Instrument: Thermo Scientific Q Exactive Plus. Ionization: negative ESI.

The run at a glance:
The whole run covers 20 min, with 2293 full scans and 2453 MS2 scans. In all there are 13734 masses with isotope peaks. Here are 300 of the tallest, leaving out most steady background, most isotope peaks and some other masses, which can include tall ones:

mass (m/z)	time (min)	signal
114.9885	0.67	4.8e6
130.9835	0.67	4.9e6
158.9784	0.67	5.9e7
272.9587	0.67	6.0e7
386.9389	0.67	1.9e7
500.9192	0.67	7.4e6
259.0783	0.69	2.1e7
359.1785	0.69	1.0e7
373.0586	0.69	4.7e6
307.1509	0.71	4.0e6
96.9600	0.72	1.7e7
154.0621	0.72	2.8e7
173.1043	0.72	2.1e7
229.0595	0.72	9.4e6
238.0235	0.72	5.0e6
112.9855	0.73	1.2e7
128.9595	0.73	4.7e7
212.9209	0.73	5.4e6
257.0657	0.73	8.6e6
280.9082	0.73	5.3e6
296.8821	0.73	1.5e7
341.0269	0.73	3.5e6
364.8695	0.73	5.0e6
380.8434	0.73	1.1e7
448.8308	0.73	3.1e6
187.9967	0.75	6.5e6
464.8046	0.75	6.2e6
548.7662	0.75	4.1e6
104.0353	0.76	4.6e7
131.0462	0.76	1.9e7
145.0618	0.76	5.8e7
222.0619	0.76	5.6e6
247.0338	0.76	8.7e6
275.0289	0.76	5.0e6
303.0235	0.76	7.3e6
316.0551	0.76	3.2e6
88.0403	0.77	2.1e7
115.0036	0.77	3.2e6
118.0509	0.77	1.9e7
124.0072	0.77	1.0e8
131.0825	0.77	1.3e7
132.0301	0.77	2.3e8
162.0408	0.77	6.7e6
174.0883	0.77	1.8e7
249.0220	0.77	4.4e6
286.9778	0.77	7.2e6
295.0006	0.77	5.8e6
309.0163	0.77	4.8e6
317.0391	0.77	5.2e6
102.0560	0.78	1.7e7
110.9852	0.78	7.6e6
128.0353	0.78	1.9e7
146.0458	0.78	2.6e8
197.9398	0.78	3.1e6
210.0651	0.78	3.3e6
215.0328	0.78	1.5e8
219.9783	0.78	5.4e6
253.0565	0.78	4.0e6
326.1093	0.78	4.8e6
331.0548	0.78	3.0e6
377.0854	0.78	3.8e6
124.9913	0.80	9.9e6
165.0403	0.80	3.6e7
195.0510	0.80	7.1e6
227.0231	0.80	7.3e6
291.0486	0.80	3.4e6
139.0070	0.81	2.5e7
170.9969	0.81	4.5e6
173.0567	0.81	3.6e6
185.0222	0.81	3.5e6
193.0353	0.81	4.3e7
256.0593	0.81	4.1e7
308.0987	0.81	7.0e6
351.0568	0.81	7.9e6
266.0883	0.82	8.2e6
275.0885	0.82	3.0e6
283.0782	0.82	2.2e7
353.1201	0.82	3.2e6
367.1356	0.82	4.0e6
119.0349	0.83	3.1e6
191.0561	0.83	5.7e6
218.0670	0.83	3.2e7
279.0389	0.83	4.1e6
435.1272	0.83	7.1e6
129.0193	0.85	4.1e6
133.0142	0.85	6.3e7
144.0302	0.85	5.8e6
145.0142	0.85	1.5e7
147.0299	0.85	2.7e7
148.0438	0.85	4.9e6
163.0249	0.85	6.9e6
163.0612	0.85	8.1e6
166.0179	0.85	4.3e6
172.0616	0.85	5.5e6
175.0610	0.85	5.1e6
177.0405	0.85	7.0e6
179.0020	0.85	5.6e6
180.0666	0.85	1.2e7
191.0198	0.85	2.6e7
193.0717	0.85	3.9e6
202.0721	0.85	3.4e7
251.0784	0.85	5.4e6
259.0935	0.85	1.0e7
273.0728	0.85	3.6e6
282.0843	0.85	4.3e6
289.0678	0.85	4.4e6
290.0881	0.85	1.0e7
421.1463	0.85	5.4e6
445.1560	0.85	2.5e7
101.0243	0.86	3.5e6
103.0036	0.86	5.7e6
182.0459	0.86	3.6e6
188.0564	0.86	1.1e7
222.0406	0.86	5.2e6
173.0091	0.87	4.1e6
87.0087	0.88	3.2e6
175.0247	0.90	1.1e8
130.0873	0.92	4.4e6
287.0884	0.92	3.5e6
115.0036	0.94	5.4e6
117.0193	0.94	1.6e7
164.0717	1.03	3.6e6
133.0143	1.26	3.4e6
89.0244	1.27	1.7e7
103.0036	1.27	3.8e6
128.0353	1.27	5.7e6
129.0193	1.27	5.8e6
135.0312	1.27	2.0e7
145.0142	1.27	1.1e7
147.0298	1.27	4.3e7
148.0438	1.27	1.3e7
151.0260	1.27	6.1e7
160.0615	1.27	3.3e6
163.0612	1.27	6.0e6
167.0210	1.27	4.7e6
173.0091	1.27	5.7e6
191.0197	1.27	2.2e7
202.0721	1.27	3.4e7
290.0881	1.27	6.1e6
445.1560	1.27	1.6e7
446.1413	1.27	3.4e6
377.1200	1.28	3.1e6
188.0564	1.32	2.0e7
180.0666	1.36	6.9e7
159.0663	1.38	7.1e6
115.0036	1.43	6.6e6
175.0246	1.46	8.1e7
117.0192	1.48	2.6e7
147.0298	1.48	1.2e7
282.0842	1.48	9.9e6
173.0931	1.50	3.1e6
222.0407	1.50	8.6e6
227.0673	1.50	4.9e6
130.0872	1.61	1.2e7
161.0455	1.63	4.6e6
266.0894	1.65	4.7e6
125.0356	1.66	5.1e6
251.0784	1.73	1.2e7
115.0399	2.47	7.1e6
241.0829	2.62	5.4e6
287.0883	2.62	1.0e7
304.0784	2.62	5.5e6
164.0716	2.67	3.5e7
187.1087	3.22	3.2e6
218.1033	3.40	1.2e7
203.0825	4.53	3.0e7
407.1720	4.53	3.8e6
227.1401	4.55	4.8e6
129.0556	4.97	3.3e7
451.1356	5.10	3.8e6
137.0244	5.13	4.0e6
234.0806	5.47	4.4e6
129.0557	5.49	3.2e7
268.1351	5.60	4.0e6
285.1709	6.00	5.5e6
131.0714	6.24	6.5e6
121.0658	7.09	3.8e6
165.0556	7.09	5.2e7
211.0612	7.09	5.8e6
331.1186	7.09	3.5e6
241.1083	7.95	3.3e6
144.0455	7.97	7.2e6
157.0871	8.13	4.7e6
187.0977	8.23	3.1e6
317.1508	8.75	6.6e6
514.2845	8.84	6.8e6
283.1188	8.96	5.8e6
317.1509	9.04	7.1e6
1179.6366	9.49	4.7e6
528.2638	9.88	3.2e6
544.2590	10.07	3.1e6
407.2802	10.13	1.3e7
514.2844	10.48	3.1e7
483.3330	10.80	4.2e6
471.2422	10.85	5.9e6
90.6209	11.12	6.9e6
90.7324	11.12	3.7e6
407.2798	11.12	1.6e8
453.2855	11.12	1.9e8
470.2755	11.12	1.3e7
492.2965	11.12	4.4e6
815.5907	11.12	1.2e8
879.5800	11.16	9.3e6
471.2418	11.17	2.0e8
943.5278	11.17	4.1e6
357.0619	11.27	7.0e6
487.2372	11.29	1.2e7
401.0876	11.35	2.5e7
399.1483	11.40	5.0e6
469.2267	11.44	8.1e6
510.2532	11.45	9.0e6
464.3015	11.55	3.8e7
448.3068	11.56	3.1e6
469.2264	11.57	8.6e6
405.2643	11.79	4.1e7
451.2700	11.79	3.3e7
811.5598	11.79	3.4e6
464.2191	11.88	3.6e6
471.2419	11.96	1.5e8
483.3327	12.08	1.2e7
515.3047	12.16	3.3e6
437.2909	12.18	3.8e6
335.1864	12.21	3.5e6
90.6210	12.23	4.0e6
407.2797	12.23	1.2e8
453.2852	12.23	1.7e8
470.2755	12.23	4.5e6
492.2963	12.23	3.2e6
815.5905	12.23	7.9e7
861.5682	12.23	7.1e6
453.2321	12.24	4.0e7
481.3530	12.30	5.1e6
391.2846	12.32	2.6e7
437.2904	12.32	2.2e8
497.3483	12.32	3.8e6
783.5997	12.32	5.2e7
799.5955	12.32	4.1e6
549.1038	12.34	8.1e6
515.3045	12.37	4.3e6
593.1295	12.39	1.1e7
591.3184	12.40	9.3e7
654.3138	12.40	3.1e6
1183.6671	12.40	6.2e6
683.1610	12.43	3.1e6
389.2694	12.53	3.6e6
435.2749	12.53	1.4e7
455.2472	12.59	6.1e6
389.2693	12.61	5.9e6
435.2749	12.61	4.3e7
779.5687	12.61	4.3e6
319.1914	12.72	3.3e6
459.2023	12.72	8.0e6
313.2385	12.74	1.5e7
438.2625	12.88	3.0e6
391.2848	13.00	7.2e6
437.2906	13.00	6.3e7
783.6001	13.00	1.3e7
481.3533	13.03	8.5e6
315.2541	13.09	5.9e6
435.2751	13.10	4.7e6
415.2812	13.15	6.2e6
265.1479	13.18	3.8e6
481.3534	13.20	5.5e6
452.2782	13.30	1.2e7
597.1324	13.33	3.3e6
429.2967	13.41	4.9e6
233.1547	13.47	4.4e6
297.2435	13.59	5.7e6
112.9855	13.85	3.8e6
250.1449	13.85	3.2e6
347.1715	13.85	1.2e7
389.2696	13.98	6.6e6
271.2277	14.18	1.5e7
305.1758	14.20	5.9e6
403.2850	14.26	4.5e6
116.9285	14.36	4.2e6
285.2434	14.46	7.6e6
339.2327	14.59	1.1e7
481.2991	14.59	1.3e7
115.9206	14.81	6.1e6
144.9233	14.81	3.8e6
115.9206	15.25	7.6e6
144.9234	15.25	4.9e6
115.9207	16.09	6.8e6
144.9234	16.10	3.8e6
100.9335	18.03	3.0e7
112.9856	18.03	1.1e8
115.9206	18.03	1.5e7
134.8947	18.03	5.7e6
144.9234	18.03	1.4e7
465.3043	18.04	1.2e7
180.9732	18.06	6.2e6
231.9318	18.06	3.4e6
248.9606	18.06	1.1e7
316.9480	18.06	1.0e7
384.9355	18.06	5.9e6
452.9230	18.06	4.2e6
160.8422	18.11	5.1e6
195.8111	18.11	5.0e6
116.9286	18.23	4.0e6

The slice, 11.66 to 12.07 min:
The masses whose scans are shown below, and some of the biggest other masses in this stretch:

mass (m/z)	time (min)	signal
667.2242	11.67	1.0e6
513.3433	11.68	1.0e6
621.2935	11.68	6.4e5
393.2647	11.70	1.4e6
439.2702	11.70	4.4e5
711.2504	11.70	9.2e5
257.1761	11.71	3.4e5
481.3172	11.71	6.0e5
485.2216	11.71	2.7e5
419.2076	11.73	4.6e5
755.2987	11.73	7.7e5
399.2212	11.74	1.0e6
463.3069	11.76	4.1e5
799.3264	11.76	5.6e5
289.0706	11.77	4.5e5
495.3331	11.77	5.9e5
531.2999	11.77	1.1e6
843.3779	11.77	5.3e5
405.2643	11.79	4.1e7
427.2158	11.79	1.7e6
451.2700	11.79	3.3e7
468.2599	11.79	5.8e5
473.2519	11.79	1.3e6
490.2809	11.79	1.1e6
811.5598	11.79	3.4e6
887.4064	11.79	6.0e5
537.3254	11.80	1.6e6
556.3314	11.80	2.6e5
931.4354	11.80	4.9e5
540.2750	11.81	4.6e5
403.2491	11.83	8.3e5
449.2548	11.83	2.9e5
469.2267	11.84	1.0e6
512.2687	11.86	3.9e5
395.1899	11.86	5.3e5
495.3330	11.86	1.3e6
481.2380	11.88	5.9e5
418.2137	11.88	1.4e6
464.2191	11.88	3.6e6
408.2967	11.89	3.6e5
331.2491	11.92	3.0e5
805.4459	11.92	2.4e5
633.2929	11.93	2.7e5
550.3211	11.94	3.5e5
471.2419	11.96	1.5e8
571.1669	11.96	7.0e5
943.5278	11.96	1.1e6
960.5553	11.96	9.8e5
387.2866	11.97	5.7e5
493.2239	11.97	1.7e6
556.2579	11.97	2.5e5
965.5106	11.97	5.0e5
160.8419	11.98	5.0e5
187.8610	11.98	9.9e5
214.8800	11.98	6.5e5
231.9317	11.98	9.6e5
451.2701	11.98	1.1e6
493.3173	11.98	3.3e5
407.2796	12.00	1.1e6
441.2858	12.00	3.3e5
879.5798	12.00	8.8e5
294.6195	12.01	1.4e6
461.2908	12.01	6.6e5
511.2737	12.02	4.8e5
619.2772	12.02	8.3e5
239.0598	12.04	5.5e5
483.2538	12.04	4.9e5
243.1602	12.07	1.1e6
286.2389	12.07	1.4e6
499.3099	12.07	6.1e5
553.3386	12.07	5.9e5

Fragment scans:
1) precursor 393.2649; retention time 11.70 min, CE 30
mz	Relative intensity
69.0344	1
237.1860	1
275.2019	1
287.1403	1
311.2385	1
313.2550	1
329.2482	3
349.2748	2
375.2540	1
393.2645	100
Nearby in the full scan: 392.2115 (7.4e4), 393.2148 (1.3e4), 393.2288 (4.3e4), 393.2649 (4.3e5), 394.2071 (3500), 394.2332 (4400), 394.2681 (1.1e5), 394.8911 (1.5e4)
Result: Composition C23H37O5-; not identified further. Likely class: Steroids and steroid derivatives.
Peak assignments: 69.0344 C4H5O-; 237.1860 C15H25O2-; 275.2019 C18H27O2-; 311.2385 C22H31O-; 329.2482 C22H33O2-; 349.2748 C22H37O3-; 375.2540 C23H35O4-; 393.2645 precursor

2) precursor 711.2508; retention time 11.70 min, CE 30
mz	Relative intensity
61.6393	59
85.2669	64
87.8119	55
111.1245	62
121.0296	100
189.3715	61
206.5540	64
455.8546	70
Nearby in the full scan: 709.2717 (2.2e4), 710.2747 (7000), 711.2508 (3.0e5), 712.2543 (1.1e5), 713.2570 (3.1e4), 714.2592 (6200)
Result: Ion formula probably C33H43O17-. Much of the strong signal is not assigned to this ion.

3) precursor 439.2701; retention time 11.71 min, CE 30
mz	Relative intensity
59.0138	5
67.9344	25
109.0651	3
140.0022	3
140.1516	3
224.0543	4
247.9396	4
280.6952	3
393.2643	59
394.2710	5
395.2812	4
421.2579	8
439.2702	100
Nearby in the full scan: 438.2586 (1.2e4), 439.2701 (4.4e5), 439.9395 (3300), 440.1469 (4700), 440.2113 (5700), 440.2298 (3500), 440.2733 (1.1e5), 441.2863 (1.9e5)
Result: Composition C24H39O7-; not identified further.
Peak assignments: 59.0138 C2H3O2-; 109.0651 C7H9O-; 393.2643 C23H37O5-; 421.2579 C24H37O6-; 439.2702 precursor

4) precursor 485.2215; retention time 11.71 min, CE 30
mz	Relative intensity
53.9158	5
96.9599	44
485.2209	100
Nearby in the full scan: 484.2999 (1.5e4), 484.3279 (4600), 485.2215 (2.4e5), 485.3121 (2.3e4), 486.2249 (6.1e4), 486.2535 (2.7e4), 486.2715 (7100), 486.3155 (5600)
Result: Likely formula C24H38O8S ([M-H]-, ion C24H37O8S-). Likely class: Steroids and steroid derivatives. A better scan would help confirm this.
Peak assignments: 96.9599 HO4S-; 485.2209 precursor
Structure candidates for C24H38O8S [M-H]-, most likely first: CC(CCC(=O)O)C1CCC2C3C(OS(=O)(=O)O)CC4CC(=O)CCC4(C)C3CC(O)C12C 0.16; CC(CCC(=O)O)C1CCC2C3C(O)CC4CC(OS(=O)(=O)O)CCC4(C)C3CC(=O)C12C (in silico) 0.03; something else 0.81

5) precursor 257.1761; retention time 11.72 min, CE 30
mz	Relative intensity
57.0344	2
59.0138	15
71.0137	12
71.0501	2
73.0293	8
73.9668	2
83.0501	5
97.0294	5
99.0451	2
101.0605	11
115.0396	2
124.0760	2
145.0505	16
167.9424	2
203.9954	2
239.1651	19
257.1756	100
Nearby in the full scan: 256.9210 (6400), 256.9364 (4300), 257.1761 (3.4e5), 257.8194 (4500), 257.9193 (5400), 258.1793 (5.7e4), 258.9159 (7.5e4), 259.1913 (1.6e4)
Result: Composition C14H25O4-; not identified further. Likely class: Fatty Acyls.
Peak assignments: 57.0344 C3H5O-; 59.0138 C2H3O2-; 71.0137 C3H3O2-; 71.0501 C4H7O-; 73.0293 C3H5O2-; 83.0501 C5H7O-; 97.0294 C5H5O2-; 99.0451 C5H7O2-; 101.0605 C5H9O2-; 115.0396 C5H7O3-; 145.0505 C6H9O4-; 239.1651 C14H23O3-; 257.1756 precursor

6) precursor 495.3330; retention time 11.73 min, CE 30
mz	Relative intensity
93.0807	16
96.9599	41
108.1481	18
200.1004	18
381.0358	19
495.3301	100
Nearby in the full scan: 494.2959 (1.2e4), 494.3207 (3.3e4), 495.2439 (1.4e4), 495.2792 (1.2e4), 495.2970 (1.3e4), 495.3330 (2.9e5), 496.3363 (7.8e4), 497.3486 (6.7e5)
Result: Ion formula probably C28H47O7-. A better scan would help confirm this. Much of the strong signal is not assigned to this ion.

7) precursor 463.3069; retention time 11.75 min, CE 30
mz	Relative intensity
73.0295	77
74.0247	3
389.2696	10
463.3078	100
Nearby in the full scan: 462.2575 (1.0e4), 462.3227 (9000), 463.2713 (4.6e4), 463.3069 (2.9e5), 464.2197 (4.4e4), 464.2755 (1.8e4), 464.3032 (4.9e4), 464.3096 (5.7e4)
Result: Composition C27H43O6-; not identified further. Likely class: Steroids and steroid derivatives.
Peak assignments: 73.0295 C3H5O2-; 389.2696 C24H37O4-; 463.3078 precursor

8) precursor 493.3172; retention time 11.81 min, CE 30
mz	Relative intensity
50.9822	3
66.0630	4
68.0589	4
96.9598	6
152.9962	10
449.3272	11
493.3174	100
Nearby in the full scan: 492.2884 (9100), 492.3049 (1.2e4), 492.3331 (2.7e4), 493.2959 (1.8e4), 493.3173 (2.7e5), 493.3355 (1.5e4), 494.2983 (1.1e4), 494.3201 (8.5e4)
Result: Ion formula probably C28H45O7-.

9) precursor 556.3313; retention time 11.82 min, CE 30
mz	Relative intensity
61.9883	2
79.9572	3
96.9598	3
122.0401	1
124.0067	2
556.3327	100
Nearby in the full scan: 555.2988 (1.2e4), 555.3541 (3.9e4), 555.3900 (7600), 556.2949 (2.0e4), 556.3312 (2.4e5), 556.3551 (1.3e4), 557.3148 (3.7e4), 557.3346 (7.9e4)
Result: Ion formula probably C29H50NO7S-.
Peak assignments: 96.9598 HO4S-; 124.0067 C2H6NO3S-; 556.3327 precursor

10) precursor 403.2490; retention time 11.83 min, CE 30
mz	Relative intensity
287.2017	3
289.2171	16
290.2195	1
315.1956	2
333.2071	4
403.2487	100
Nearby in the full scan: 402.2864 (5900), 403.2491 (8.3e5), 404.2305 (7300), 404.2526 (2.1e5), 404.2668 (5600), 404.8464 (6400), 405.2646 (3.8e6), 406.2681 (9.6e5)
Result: Composition C24H35O5-; not identified further. Likely class: Steroids and steroid derivatives.
Peak assignments: 287.2017 C19H27O2-; 289.2171 C19H29O2-; 315.1956 C20H27O3-; 333.2071 C20H29O4-; 403.2487 precursor

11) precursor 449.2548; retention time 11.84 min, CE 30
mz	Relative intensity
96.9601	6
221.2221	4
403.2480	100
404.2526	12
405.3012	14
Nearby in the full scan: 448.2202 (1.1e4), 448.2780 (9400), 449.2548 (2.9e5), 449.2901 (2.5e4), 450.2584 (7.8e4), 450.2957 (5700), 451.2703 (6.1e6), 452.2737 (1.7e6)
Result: Composition C25H37O7-; not identified further. Likely class: Steroids and steroid derivatives. This ion alone may not settle the call.
Peak assignments: 403.2480 C24H35O5-

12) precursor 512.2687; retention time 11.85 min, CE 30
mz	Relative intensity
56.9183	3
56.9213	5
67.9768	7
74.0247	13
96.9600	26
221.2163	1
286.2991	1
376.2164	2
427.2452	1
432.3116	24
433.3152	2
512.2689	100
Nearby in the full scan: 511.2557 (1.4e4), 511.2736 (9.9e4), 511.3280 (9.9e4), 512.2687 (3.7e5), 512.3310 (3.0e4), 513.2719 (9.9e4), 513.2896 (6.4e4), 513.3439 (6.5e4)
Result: Sulfoglycolithocholic acid, CC(CCC(=O)NCC(=O)O)C1CCC2C3CCC4CC(OS(=O)(=O)O)CCC4(C)C3CCC12C; C26H43NO7S, [M-H]-. No standard was run. Likely class: Steroids and steroid derivatives.
Peak assignments: 74.0247 C2H4NO2- glycinate; 96.9600 HO4S- hydrogen sulfate; 376.2164 C18H34NO5S-; 432.3116 C26H42NO4-; 512.2689 precursor
Structure candidates for C26H43NO7S [M-H]-, most likely first: Sulfoglycolithocholic acid, CC(CCC(=O)NCC(=O)O)C1CCC2C3CCC4CC(OS(=O)(=O)O)CCC4(C)C3CCC12C 0.93; something else 0.07

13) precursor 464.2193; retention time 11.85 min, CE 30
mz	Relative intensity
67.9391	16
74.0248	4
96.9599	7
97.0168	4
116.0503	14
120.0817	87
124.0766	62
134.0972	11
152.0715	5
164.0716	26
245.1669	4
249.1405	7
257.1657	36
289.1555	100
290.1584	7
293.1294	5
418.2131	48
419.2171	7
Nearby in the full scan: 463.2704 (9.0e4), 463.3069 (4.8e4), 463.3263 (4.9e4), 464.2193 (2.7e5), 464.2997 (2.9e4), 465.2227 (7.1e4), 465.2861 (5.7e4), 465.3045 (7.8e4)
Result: Composition C26H30N3O5-; not identified further.
Peak assignments: 74.0248 C2H4NO2-; 116.0503 C8H6N-; 120.0817 C8H10N-; 124.0766 C7H10NO-; 134.0972 C9H12N-; 152.0715 C8H10NO2-; 164.0716 C9H10NO2-; 257.1657 C16H21N2O-; 289.1555 C16H21N2O3-; 293.1294 C18H17N2O2-; 418.2131 C25H28N3O3-

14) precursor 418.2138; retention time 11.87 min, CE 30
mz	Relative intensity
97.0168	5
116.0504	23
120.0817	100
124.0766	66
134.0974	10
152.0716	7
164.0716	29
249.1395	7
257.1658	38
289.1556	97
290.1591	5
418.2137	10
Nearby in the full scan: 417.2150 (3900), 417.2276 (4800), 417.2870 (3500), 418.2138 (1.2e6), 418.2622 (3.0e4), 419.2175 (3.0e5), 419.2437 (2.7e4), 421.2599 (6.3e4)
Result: Appears at about the same time as scan 13, which has this ion among its fragments, so it may be a piece formed before the scan. From this scan alone: Composition C25H28N3O3-; not identified further.
Peak assignments: 116.0504 C8H6N-; 120.0817 C8H10N-; 124.0766 C7H10NO-; 134.0974 C9H12N-; 152.0716 C8H10NO2-; 164.0716 C9H10NO2-; 249.1395 C17H17N2-; 257.1658 C16H21N2O-; 289.1556 C16H21N2O3-; 418.2137 precursor

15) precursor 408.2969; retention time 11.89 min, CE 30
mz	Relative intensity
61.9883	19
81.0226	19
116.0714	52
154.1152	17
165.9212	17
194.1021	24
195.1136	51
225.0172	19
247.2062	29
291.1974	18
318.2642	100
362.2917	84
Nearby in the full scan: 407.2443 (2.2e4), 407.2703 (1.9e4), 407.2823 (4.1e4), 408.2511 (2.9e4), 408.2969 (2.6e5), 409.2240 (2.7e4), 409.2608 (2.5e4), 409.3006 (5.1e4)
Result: Ion formula probably C20H42NO7-. A better scan would help confirm this.
Peak assignments: 81.0226 C4H3NO-•; 116.0714 C5H10NO2-; 247.2062 C17H27O-; 318.2642 C17H36NO4-; 362.2917 C19H40NO5-

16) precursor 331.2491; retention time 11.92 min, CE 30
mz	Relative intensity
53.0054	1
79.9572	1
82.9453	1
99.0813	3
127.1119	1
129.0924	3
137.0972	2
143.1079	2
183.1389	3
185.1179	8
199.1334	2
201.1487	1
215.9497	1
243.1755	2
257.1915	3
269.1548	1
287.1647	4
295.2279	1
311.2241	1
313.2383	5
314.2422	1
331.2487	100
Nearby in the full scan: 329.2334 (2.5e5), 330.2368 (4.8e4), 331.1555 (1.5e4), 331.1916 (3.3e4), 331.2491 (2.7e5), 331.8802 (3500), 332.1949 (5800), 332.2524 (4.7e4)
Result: Likely formula C18H36O5 ([M-H]-, ion C18H35O5-). Likely class: Fatty Acyls.
Peak assignments: 99.0813 C6H11O-; 127.1119 C8H15O-; 129.0924 C7H13O2-; 137.0972 C9H13O-; 143.1079 C8H15O2-; 183.1389 C11H19O2-; 185.1179 C10H17O3-; 199.1334 C11H19O3-; 201.1487 C11H21O3-; 243.1755 C17H23O-; 295.2279 C18H31O3-; 313.2383 C18H33O4-; 331.2487 precursor

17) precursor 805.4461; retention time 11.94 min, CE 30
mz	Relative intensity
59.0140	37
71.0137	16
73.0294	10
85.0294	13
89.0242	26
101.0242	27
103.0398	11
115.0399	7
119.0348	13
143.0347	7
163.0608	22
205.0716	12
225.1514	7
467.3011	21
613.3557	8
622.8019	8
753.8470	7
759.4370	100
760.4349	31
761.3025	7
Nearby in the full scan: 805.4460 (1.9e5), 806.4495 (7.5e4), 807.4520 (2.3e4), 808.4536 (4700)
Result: Formula: undetermined. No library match.

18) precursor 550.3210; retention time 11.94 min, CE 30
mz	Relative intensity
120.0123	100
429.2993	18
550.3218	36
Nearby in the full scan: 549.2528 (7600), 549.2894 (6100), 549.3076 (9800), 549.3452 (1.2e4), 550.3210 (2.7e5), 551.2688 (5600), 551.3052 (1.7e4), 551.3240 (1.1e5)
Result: Likely formula C30H49NO6S ([M-H]-, ion C30H48NO6S-).
Peak assignments: 120.0123 C3H6NO2S-; 429.2993 C27H41O4-; 550.3218 precursor
Structure candidates for C30H49NO6S [M-H]-, most likely first: CC(CCC(SCC(N)C(=O)O)C(C)C(=O)O)C1CCC2C3C(=O)CC4CC(O)CCC4(C)C3CCC12C (in silico) 0.08; CC(CCCC(C)C1CCC2C3C(O)CC4CC(=O)CC(SCC(N)C(=O)O)C4(C)C3CCC12C)C(=O)O (in silico) 0.03; something else 0.89

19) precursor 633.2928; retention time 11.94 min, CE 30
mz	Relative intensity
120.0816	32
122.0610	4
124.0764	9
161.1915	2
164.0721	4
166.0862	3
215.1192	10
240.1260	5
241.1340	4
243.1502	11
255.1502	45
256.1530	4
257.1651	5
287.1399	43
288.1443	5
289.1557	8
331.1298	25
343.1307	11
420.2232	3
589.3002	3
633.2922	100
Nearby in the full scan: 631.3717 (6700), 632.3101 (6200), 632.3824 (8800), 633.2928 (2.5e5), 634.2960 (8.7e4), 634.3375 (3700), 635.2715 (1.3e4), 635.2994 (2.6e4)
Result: Formula: undetermined. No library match.

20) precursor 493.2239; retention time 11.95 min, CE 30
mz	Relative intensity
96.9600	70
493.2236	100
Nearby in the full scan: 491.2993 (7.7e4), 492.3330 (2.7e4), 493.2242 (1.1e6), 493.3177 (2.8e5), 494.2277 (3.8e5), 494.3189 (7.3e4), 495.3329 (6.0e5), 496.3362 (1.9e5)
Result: Tentatively Ursodeoxycholic acid 3-sulfate, CC(CCC(=O)O)C1CCC2C3C(O)CC4CC(OS(=O)(=O)O)CCC4(C)C3CCC12C or a related isomer (C24H40O7S, [M+Na-2H]-). Likely class: Steroids and steroid derivatives. This ion alone may not settle the call.
Peak assignments: 96.9600 HO4S-; 493.2236 precursor

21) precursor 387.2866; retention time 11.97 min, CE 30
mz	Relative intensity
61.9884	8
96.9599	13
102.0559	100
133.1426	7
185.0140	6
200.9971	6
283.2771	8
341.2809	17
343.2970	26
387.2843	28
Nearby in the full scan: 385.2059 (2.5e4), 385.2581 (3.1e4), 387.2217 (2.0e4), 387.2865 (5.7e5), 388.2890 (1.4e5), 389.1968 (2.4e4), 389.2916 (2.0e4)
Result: Ion formula probably C20H39N2O5-.
Peak assignments: 102.0559 C4H8NO2-; 341.2809 C19H37N2O3-; 343.2970 C19H39N2O3-; 387.2843 precursor

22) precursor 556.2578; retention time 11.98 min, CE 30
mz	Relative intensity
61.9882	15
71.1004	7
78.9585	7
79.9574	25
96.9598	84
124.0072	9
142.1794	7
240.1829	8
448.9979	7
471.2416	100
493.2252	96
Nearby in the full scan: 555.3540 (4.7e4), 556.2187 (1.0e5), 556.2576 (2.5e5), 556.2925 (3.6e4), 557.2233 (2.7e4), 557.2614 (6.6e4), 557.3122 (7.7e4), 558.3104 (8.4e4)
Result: Tentative formulas, best first: C27H42NO9S- 0.12. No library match.

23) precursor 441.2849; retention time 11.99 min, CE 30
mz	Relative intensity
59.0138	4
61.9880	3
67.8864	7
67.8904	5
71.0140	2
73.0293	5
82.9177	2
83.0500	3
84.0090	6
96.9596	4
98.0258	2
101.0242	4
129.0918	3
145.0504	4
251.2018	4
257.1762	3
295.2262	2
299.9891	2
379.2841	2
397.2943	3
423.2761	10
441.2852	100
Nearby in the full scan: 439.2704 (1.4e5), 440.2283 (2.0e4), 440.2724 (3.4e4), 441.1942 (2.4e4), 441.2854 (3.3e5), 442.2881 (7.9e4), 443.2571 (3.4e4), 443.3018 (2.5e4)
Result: Ion formula probably C24H41O7-. A better scan would help confirm this.

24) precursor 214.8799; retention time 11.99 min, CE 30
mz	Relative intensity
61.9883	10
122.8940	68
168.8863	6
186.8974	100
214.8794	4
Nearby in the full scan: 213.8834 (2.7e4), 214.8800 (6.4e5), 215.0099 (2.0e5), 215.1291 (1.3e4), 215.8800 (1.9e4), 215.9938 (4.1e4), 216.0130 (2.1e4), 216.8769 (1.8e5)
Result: Reads as inorganic or metal-containing ion.

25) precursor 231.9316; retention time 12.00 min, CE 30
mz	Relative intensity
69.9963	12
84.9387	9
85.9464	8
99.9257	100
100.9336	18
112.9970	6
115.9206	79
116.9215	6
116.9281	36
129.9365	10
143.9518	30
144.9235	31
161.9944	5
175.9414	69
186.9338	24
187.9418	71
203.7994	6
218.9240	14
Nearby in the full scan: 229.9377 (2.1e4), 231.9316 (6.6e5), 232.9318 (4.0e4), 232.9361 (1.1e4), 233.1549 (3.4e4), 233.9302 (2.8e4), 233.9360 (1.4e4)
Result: Reads as inorganic or metal-containing ion.

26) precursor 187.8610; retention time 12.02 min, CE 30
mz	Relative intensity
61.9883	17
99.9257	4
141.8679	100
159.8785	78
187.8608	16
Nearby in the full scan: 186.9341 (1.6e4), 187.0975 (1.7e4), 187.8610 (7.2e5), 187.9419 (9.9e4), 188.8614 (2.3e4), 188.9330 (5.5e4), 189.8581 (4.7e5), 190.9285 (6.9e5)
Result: Reads as inorganic or metal-containing ion.

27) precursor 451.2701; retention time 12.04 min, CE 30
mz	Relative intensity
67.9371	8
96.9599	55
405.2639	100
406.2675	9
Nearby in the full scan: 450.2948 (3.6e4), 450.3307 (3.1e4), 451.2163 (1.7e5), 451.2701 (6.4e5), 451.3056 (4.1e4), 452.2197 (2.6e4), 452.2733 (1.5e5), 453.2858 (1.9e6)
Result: Composition C25H39O7-; not identified further. Likely class: Steroids and steroid derivatives.
Peak assignments: 405.2639 C24H37O5-

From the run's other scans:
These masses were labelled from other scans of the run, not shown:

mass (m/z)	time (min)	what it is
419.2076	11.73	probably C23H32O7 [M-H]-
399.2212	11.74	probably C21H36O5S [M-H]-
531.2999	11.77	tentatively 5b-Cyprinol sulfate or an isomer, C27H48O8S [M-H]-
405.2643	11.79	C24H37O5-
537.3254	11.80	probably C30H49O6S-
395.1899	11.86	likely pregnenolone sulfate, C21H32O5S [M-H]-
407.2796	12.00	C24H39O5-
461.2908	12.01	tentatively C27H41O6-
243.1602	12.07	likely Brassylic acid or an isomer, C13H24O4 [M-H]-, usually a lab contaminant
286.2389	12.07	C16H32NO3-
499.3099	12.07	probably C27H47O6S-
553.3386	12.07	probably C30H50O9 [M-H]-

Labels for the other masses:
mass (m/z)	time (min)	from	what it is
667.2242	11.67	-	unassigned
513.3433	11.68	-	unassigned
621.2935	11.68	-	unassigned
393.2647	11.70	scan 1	C23H37O5-
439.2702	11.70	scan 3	C24H39O7-
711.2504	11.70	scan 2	tentatively C33H43O17- (the spectrum may be mixed)
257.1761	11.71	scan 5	C14H25O4-
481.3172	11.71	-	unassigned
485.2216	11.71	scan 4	probably C24H38O8S [M-H]-
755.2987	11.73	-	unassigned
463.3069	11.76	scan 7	C27H43O6-
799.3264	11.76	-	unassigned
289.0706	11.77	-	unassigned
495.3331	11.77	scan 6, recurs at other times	tentatively C28H47O7- (the spectrum may be mixed) (perhaps background, or a peak's tail)
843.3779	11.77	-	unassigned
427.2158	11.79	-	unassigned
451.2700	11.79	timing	probably [M+HCOO]- of the molecule that gives 405.2643 (C24H38O5)
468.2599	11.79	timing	probably [M+NO3]- of the molecule that gives 405.2643 (C24H38O5)
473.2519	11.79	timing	probably [M-H+HCOONa]- of the molecule that gives 405.2643 (C24H38O5)
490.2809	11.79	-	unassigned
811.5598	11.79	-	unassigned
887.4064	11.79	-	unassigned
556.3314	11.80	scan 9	tentatively C29H50NO7S-
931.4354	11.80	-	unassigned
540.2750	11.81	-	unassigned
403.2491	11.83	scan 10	C24H35O5-
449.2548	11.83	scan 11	probably C25H37O7-
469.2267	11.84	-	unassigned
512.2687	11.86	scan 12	Sulfoglycolithocholic acid, C26H43NO7S [M-H]-
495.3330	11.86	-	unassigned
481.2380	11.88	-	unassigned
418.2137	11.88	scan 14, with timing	C25H28N3O3-, probably an in-source fragment of the molecule that gives 464.2191 (C26H30N3O5-)
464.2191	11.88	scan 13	C26H30N3O5-
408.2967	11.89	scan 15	tentatively C20H42NO7-
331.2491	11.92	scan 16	probably C18H36O5 [M-H]-
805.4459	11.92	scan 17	unassigned
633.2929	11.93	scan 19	unassigned
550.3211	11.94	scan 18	probably C30H49NO6S [M-H]-
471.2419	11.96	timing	probably [M-H]- of the molecule that gives 493.2239 (tentatively Ursodeoxycholic acid 3-sulfate or an isomer)
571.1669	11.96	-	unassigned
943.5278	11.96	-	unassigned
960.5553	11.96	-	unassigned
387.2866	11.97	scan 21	tentatively C20H39N2O5-
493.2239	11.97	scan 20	tentatively Ursodeoxycholic acid 3-sulfate or an isomer, C24H40O7S [M+Na-2H]-
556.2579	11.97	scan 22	unassigned
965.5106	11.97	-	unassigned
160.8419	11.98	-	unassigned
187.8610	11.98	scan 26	probably an inorganic or metal-containing ion
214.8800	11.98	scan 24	probably an inorganic or metal-containing ion
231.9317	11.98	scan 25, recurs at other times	probably an inorganic or metal-containing ion (perhaps background, or a peak's tail)
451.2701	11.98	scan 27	C25H39O7-
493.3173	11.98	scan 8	tentatively C28H45O7-
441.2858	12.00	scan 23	tentatively C24H41O7-
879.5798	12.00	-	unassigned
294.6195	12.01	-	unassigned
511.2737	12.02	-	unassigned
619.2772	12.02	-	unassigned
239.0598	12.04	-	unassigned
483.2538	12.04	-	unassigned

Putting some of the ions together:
- At 11.79 min, 4 masses probably come from one molecule, C24H38O5: 405.2643 [M-H]-, 451.2700 [M+HCOO]-, 468.2599 [M+NO3]- and 473.2519 [M-H+HCOONa]-.
- At 11.97 min, 2 masses probably come from one molecule, tentatively Ursodeoxycholic acid 3-sulfate or an isomer (C24H40O7S): 493.2239 [M+Na-2H]- and 471.2419 [M-H]-.